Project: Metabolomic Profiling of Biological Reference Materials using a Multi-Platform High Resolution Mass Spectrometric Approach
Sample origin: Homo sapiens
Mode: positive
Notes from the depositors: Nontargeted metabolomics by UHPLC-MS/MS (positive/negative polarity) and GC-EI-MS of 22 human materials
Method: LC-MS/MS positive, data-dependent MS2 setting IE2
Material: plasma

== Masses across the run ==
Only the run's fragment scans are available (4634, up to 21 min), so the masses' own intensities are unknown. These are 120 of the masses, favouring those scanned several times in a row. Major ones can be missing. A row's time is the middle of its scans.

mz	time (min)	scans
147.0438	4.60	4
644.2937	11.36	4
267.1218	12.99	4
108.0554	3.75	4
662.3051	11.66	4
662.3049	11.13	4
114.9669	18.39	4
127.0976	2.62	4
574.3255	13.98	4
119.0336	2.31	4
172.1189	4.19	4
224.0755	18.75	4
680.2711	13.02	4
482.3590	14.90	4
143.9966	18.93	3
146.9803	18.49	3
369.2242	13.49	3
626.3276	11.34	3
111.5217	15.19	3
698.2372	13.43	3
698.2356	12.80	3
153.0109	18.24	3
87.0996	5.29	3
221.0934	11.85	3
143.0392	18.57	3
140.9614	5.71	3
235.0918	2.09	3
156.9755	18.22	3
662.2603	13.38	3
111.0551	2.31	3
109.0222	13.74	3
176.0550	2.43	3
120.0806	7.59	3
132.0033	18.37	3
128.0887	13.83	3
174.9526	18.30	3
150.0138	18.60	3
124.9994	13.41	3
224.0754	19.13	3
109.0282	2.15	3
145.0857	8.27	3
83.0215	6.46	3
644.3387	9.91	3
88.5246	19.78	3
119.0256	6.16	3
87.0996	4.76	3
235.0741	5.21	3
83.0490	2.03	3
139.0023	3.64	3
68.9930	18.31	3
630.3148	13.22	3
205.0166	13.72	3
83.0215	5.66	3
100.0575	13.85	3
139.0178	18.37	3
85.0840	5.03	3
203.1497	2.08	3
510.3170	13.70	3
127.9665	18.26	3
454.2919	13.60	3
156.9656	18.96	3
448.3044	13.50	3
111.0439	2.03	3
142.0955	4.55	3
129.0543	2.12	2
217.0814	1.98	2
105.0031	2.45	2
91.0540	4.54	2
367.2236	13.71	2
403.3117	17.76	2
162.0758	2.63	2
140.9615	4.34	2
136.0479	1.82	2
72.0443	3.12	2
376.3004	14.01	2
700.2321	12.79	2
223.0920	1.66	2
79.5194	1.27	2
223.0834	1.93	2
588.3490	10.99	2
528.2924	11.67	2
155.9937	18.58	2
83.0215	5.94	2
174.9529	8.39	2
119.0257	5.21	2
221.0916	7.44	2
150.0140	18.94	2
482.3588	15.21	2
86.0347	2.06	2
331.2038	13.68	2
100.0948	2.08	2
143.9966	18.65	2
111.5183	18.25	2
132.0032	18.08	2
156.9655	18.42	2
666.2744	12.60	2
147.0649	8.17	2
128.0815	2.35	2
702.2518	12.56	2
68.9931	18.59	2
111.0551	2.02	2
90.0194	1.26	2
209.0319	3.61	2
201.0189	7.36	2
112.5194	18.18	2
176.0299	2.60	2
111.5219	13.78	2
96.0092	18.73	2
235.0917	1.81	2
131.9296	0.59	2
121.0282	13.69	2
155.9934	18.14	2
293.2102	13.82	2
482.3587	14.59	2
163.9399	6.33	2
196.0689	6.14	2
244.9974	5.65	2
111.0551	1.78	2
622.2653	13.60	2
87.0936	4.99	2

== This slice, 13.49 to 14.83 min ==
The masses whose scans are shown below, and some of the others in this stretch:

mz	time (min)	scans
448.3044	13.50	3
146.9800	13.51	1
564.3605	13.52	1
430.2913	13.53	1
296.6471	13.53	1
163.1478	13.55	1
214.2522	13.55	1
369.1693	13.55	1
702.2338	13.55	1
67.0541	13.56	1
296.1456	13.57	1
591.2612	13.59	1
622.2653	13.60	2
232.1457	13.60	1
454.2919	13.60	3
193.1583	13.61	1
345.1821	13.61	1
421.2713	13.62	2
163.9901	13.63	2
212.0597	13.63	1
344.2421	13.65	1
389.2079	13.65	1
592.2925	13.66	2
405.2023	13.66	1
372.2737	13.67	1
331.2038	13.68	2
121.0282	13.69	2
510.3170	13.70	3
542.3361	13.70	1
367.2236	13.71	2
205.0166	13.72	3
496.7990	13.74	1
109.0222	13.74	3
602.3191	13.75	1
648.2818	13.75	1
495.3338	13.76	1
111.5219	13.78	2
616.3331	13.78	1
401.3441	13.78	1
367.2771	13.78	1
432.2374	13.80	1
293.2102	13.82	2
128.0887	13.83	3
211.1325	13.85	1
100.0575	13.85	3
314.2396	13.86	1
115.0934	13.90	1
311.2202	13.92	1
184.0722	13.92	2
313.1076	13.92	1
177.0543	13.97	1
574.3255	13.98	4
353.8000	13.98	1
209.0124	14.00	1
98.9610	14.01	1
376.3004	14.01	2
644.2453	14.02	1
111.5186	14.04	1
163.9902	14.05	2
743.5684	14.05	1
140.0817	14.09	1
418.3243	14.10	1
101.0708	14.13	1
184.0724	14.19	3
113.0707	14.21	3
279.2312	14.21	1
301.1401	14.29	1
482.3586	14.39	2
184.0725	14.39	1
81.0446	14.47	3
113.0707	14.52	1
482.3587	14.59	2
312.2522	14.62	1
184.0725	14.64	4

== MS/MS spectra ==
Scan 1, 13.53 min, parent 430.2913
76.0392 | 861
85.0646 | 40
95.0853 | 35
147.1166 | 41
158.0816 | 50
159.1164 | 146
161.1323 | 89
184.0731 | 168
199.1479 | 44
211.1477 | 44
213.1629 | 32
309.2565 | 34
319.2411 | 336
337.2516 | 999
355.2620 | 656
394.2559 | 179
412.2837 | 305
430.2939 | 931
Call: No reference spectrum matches. No formula scored well. Small ions: 161.1323 C12H17+, 159.1164 C12H15+, 76.0392 C2H6NO2+.

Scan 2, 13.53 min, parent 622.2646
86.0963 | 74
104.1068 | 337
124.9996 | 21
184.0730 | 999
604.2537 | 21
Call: C24H49NO13PS+ fits the precursor's mass; [M+H]+ of C24H48NO13PS. Structure not assigned.
Peak formulas, by exact mass: 184.0730 = C5H15NO4P+; 104.1068 = C5H14NO+; 86.0963 = C5H12N+

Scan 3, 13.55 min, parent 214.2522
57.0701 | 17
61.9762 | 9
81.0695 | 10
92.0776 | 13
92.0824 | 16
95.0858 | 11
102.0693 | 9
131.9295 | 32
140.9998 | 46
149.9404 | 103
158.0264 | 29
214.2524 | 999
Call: Best ion formula, uncertain: C14H32N+.

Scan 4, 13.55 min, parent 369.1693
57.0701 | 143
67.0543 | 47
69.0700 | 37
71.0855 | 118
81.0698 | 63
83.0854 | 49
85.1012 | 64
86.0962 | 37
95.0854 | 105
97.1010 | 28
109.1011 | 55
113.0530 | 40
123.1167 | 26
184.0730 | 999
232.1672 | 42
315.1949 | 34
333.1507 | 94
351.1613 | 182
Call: Level 4: C22H25O5+.
Peak formulas, by exact mass: 109.1011 = C8H13+; 95.0854 = C7H11+; 85.1012 = C6H13+; 83.0854 = C6H11+; 81.0698 = C6H9+; 71.0855 = C5H11+; 67.0543 = C5H7+; 57.0701 = C4H9+

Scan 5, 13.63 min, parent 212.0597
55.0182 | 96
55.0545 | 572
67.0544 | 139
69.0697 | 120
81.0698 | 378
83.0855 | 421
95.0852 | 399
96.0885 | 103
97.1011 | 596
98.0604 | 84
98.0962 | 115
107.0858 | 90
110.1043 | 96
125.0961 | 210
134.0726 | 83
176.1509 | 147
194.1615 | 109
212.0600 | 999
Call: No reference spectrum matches. No formula scored well. Small ions: 107.0858 C8H11+, 98.0604 C5H8NO+, 95.0852 C7H11+, 83.0855 C6H11+, 81.0698 C6H9+, 69.0697 C5H9+, 67.0544 C5H7+, 55.0545 C4H7+, 55.0182 C3H3O+.

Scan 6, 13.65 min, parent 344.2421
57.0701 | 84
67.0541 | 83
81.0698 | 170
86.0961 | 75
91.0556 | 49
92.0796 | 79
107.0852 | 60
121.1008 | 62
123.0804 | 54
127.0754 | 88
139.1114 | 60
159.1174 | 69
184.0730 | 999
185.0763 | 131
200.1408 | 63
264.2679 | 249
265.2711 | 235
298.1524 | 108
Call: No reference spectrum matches. No formula scored well. Small ions: 139.1114 C9H15O+, 127.0754 C7H11O2+, 123.0804 C8H11O+, 121.1008 C9H13+, 107.0852 C8H11+, 86.0961 C5H12N+, 81.0698 C6H9+, 67.0541 C5H7+, 57.0701 C4H9+.

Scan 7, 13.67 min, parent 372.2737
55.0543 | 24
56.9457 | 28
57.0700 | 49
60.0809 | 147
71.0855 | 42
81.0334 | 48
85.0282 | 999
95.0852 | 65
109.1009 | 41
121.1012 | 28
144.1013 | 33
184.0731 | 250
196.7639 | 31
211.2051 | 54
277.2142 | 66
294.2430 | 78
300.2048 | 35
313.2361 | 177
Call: CAR 13:1;O, C20H37NO5, [M+H]+; acylcarnitine by its class-specific fragments. The places of the oxygens and of any double bond are not determined.
Peak formulas, by exact mass: 313.2361 = C18H33O4+ (loss of C2H5NO); 294.2430 = C18H32NO2+ (loss of C2H6O3); 211.2051 = C14H27O+ (loss of C6H11NO4); 109.1009 = C8H13+; 95.0852 = C7H11+; 85.0282 = C4H5O2+; 81.0334 = C5H5O+; 71.0855 = C5H11+; 60.0809 = C3H10N+; 57.0700 = C4H9+

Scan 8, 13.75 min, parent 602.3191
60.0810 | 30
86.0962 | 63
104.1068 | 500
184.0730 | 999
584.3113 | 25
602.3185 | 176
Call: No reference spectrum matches. No formula scored well. Small ions: 104.1068 C5H14NO+, 86.0962 C5H12N+.

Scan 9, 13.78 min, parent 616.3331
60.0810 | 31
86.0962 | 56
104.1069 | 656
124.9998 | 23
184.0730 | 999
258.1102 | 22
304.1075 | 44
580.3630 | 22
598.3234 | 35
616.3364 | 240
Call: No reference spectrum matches. No formula scored well. Small ions: 104.1069 C5H14NO+, 86.0962 C5H12N+.

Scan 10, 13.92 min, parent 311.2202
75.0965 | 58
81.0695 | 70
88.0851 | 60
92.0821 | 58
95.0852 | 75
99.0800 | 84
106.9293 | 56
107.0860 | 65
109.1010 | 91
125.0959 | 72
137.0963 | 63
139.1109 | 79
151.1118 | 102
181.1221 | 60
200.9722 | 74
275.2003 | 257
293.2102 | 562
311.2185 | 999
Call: [M+H]+ of C18H30O4. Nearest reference: FA 18:3;O2; the fit is partial.
Peak formulas, by exact mass: 311.2185 = C18H31O4+ (precursor); 293.2102 = C18H29O3+ (loss of H2O); 275.2003 = C18H27O2+ (loss of 2 H2O); 151.1118 = C10H15O+ (loss of C8H16O3); 137.0963 = C9H13O+ (loss of C9H18O3); 125.0959 = C8H13O+ (loss of C10H18O3); 109.1010 = C8H13+; 107.0860 = C8H11+; 99.0800 = C6H11O+; 95.0852 = C7H11+; 81.0695 = C6H9+

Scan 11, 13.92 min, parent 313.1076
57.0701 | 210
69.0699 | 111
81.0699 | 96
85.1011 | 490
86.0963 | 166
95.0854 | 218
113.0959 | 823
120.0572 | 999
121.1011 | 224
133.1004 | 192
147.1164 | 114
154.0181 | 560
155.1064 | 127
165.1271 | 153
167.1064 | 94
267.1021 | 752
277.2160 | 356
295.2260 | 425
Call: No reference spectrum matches. No formula scored well. Neutral losses: CH2O2 to 267.1021. Small ions: 155.1064 C9H15O2+, 147.1164 C11H15+, 133.1004 C10H13+, 113.0959 C7H13O+, 95.0854 C7H11+, 86.0963 C5H12N+, 85.1011 C6H13+, 81.0699 C6H9+, 69.0699 C5H9+, 57.0701 C4H9+.

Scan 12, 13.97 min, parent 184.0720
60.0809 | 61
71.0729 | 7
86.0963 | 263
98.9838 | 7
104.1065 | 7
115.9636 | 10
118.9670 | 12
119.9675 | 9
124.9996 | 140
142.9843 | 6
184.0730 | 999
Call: C5H15NO4P, seen as [M]+; assigned to Phosphocholine, C[N+](C)(C)CCOP(=O)([O-])O.
Structure candidates for C5H14NO4P [M]+, most likely first: Phosphocholine, C[N+](C)(C)CCOP(=O)([O-])O, p=97%; other, p=3%
Peak formulas, by exact mass: 184.0730 = C5H15NO4P+ (precursor); 124.9996 = C2H6O4P+ (loss of C3H9N); 86.0963 = C5H12N+ (loss of H3PO4); 60.0809 = C3H10N+ protonated trimethylamine

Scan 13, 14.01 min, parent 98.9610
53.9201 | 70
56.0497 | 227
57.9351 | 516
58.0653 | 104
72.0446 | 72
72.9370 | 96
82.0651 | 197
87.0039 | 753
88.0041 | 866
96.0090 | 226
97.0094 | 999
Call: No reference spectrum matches. No formula scored well.

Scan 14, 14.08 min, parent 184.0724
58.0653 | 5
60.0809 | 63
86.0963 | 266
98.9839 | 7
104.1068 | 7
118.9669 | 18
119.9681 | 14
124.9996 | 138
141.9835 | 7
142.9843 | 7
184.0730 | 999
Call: Composition C5H15NO4P+; not identified further.
Peak formulas, by exact mass: 184.0730 = C5H15NO4P+ (precursor); 124.9996 = C2H6O4P+ (loss of C3H9N); 86.0963 = C5H12N+ (loss of H3PO4); 60.0809 = C3H10N+ (loss of C2H5O4P)

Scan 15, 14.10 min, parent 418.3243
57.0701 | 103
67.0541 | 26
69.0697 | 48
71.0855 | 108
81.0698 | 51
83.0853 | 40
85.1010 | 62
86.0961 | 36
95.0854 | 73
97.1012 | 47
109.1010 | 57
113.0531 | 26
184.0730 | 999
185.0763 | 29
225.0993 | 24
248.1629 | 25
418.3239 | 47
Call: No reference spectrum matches. No formula scored well. Small ions: 109.1010 C8H13+, 95.0854 C7H11+, 85.1010 C6H13+, 81.0698 C6H9+, 71.0855 C5H11+, 57.0701 C4H9+.

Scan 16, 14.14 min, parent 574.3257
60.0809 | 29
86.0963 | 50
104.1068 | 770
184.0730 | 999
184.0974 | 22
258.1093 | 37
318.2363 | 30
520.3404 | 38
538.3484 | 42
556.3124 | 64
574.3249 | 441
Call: Composition C26H54ClNO8P+; not identified further. Likely class: Glycerophospholipids.
Structure candidates for C26H54ClNO8P [M]+, most likely first: CCCCCCCCC(O)C(Cl)CCCCCCCC(=O)OC(CO)CO[P+]([O-])(O)OCC[N+](C)(C)C, p=14%; other, p=86%
Peak formulas, by exact mass: 574.3249 = C26H54ClNO8P+ (precursor); 538.3484 = C26H53NO8P+ (loss of HCl); 104.1068 = C5H14NO+; 86.0963 = C5H12N+

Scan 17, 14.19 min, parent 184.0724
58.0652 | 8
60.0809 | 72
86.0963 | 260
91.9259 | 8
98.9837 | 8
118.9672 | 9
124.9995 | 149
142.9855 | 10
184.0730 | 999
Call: C5H15NO4P, seen as [M]+; assigned to Phosphocholine, C[N+](C)(C)CCOP(=O)([O-])O.
Structure candidates for C5H14NO4P [M]+, most likely first: Phosphocholine, C[N+](C)(C)CCOP(=O)([O-])O, p=96%; other, p=4%
Peak formulas, by exact mass: 184.0730 = C5H15NO4P+ (precursor); 124.9995 = C2H6O4P+ (loss of C3H9N); 86.0963 = C5H12N+ (loss of H3PO4); 60.0809 = C3H10N+ protonated trimethylamine

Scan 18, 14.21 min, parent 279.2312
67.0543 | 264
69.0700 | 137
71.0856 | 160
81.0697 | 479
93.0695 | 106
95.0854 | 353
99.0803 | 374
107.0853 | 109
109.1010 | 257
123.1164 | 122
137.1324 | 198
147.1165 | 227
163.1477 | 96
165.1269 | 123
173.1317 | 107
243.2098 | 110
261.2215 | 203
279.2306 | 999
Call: Composition C18H31O2+; not identified further. Likely class: Fatty Acyls.
Peak formulas, by exact mass: 279.2306 = C18H31O2+ (precursor); 261.2215 = C18H29O+ (loss of H2O); 243.2098 = C18H27+ (loss of 2 H2O); 165.1269 = C11H17O+ (loss of C7H14O); 163.1477 = C12H19+ (loss of C6H12O2); 147.1165 = C11H15+ (loss of C7H16O2); 137.1324 = C10H17+ (loss of C8H14O2); 123.1164 = C9H15+ (loss of C9H16O2); 109.1010 = C8H13+ (loss of C10H18O2); 107.0853 = C8H11+ (loss of C10H20O2); 99.0803 = C6H11O+ (loss of C12H20O); 95.0854 = C7H11+ (loss of C11H20O2); 93.0695 = C7H9+ (loss of C11H22O2); 81.0697 = C6H9+ (loss of C12H22O2); 71.0856 = C5H11+; 69.0700 = C5H9+; 67.0543 = C5H7+

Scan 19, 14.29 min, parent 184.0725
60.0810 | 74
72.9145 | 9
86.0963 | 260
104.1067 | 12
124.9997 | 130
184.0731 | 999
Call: C5H15NO4P, seen as [M]+; assigned to Phosphocholine, C[N+](C)(C)CCOP(=O)([O-])O.
Structure candidates for C5H14NO4P [M]+, most likely first: Phosphocholine, C[N+](C)(C)CCOP(=O)([O-])O, p=96%; other, p=4%
Peak formulas, by exact mass: 184.0731 = C5H15NO4P+ (precursor); 124.9997 = C2H6O4P+ (loss of C3H9N); 104.1067 = C5H14NO+ choline; 86.0963 = C5H12N+ (loss of H3PO4); 60.0810 = C3H10N+ protonated trimethylamine

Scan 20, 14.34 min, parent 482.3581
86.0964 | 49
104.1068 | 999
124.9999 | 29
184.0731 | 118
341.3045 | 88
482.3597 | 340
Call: Lipid LPC O-16:0 (C24H52NO6P, [M+H]+), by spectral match. The spectrum gives chain length, not branching or attachment site. Class: ether lysophosphatidylcholine.
Peak formulas, by exact mass: 482.3597 = C24H53NO6P+ (precursor); 184.0731 = C5H15NO4P+; 124.9999 = C2H6O4P+; 104.1068 = C5H14NO+; 86.0964 = C5H12N+

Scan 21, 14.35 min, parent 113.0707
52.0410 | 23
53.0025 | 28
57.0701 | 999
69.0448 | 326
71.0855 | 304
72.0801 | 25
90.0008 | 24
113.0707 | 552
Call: Composition C5H9N2O+; not identified further.
Structure candidates for C5H8N2O [M+H]+, most likely first: OCCn1ccnc1, p=13%; other, p=87%
Peak formulas, by exact mass: 113.0707 = C5H9N2O+ (precursor); 69.0448 = C3H5N2+ (loss of C2H4O); 57.0701 = C4H9+ (loss of CN2O)

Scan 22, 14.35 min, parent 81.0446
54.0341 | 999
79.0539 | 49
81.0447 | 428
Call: Ion C4H5N2+, likely [M+H]+ of C4H4N2; structure open.
Peak formulas, by exact mass: 81.0447 = C4H5N2+ (precursor); 54.0341 = C3H4N+ (loss of HCN)

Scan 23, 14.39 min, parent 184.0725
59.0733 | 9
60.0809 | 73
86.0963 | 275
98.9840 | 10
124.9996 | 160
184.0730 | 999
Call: C5H15NO4P, seen as [M]+; assigned to Phosphocholine, C[N+](C)(C)CCOP(=O)([O-])O.
Structure candidates for C5H14NO4P [M]+, most likely first: Phosphocholine, C[N+](C)(C)CCOP(=O)([O-])O, p=97%; other, p=3%
Peak formulas, by exact mass: 184.0730 = C5H15NO4P+ (precursor); 124.9996 = C2H6O4P+ (loss of C3H9N); 86.0963 = C5H12N+ (loss of H3PO4); 60.0809 = C3H10N+ protonated trimethylamine

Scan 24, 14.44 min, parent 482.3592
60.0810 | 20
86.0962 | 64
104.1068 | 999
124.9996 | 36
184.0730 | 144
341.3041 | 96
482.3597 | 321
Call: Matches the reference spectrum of LPC O-16:0: C24H52NO6P, ion [M+H]+. The spectrum gives chain length, not branching or attachment site. Belongs to ether lysophosphatidylcholine.
Peak formulas, by exact mass: 482.3597 = C24H53NO6P+ (precursor); 184.0730 = C5H15NO4P+; 124.9996 = C2H6O4P+; 104.1068 = C5H14NO+; 86.0962 = C5H12N+; 60.0810 = C3H10N+

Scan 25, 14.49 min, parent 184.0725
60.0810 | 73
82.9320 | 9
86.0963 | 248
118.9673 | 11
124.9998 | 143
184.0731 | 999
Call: C5H15NO4P, seen as [M]+; assigned to Phosphocholine, C[N+](C)(C)CCOP(=O)([O-])O.
Structure candidates for C5H14NO4P [M]+, most likely first: Phosphocholine, C[N+](C)(C)CCOP(=O)([O-])O, p=96%; other, p=4%
Peak formulas, by exact mass: 184.0731 = C5H15NO4P+ (precursor); 124.9998 = C2H6O4P+ (loss of C3H9N); 86.0963 = C5H12N+ (loss of H3PO4); 60.0810 = C3H10N+ protonated trimethylamine

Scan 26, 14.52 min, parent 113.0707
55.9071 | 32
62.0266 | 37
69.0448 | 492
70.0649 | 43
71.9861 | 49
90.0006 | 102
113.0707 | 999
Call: Ion C5H9N2O+, likely [M+H]+ of C5H8N2O; structure open.
Structure candidates for C5H8N2O [M+H]+, most likely first: OCCn1ccnc1, p=42%; other, p=58%
Peak formulas, by exact mass: 113.0707 = C5H9N2O+ (precursor); 70.0649 = C4H8N+ (loss of HNCO); 69.0448 = C3H5N2+ (loss of C2H4O)

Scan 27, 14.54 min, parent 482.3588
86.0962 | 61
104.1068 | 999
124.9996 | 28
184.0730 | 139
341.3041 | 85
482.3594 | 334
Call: Likely the lipid LPC O-16:0 (C24H52NO6P, [M+H]+).
Peak formulas, by exact mass: 482.3594 = C24H53NO6P+ (precursor); 341.3041 = C21H41O3+; 184.0730 = C5H15NO4P+; 104.1068 = C5H14NO+; 86.0962 = C5H12N+

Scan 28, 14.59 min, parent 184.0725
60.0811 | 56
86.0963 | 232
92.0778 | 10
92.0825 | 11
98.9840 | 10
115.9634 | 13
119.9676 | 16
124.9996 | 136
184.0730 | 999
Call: C5H15NO4P, seen as [M]+; assigned to Phosphocholine, C[N+](C)(C)CCOP(=O)([O-])O.
Structure candidates for C5H14NO4P [M]+, most likely first: Phosphocholine, C[N+](C)(C)CCOP(=O)([O-])O, p=95%; other, p=5%
Peak formulas, by exact mass: 184.0730 = C5H15NO4P+ (precursor); 124.9996 = C2H6O4P+ (loss of C3H9N); 98.9840 = H4O4P+ (loss of C5H11N); 86.0963 = C5H12N+ (loss of H3PO4); 60.0811 = C3H10N+ protonated trimethylamine

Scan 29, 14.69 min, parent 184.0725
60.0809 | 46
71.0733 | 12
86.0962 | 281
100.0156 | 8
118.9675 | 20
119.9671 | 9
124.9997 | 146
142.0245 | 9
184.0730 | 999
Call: C5H15NO4P, seen as [M]+; assigned to Phosphocholine, C[N+](C)(C)CCOP(=O)([O-])O.
Structure candidates for C5H14NO4P [M]+, most likely first: Phosphocholine, C[N+](C)(C)CCOP(=O)([O-])O, p=95%; other, p=5%
Peak formulas, by exact mass: 184.0730 = C5H15NO4P+ (precursor); 124.9997 = C2H6O4P+ (loss of C3H9N); 86.0962 = C5H12N+ (loss of H3PO4); 60.0809 = C3H10N+ protonated trimethylamine

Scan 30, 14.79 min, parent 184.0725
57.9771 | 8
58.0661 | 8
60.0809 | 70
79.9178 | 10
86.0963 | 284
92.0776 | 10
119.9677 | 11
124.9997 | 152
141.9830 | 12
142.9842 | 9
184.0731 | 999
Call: C5H15NO4P, seen as [M]+; assigned to Phosphocholine, C[N+](C)(C)CCOP(=O)([O-])O.
Structure candidates for C5H14NO4P [M]+, most likely first: Phosphocholine, C[N+](C)(C)CCOP(=O)([O-])O, p=94%; other, p=6%
Peak formulas, by exact mass: 184.0731 = C5H15NO4P+ (precursor); 124.9997 = C2H6O4P+ (loss of C3H9N); 86.0963 = C5H12N+ (loss of H3PO4); 60.0809 = C3H10N+ protonated trimethylamine

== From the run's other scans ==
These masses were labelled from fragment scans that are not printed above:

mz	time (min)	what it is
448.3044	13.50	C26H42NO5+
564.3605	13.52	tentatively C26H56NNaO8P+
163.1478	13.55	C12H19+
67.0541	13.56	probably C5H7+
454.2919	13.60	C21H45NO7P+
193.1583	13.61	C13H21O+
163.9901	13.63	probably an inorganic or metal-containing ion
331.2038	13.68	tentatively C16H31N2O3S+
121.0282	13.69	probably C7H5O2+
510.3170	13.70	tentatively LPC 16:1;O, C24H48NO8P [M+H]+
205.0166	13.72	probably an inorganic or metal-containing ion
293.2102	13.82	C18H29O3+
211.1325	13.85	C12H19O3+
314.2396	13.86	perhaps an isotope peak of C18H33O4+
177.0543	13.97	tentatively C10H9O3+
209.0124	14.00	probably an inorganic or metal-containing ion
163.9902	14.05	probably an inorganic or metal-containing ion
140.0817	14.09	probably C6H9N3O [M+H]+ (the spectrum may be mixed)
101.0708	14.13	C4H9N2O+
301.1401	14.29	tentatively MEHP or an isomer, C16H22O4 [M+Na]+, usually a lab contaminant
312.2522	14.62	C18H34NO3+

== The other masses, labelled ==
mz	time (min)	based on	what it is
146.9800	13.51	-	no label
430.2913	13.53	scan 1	no label
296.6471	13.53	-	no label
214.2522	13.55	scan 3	tentatively C14H32N+
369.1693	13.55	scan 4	C22H25O5+
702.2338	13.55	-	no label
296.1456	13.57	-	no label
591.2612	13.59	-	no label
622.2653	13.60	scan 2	probably C24H48NO13PS [M+H]+
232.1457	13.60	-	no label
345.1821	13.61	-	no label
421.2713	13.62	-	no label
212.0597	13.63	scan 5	no label
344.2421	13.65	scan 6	no label
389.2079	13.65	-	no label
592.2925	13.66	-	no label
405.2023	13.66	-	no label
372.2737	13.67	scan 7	CAR 13:1;O, C20H37NO5 [M+H]+
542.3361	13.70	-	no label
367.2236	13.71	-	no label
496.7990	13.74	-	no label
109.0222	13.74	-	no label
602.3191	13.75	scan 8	no label
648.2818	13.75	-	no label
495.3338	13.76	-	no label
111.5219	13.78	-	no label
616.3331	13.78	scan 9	no label
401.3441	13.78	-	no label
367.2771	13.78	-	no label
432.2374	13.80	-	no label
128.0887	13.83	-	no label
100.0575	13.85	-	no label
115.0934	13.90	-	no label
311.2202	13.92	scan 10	tentatively FA 18:3;O2 or an isomer, C18H30O4 [M+H]+
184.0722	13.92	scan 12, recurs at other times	Phosphocholine, C5H15NO4P [M]+ (perhaps background, or a peak's tail)
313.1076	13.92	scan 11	no label
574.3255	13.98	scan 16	C26H54ClNO8P+
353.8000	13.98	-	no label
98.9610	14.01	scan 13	no label
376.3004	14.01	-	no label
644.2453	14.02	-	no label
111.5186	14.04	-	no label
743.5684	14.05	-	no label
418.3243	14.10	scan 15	no label
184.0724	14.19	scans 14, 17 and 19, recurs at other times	Phosphocholine, C5H15NO4P [M]+ (perhaps background, or a peak's tail)
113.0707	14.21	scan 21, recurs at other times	C5H9N2O+ (perhaps background, or a peak's tail)
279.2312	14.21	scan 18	C18H31O2+
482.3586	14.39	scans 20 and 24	putatively LPC O-16:0, C24H52NO6P [M+H]+
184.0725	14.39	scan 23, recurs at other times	Phosphocholine, C5H15NO4P [M]+ (perhaps background, or a peak's tail)
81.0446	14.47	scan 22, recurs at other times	probably C4H4N2 [M+H]+ (perhaps background, or a peak's tail)
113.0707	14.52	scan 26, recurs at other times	probably C5H8N2O [M+H]+ (perhaps background, or a peak's tail)
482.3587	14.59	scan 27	likely LPC O-16:0, C24H52NO6P [M+H]+
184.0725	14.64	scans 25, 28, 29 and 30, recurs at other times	Phosphocholine, C5H15NO4P [M]+ (perhaps background, or a peak's tail)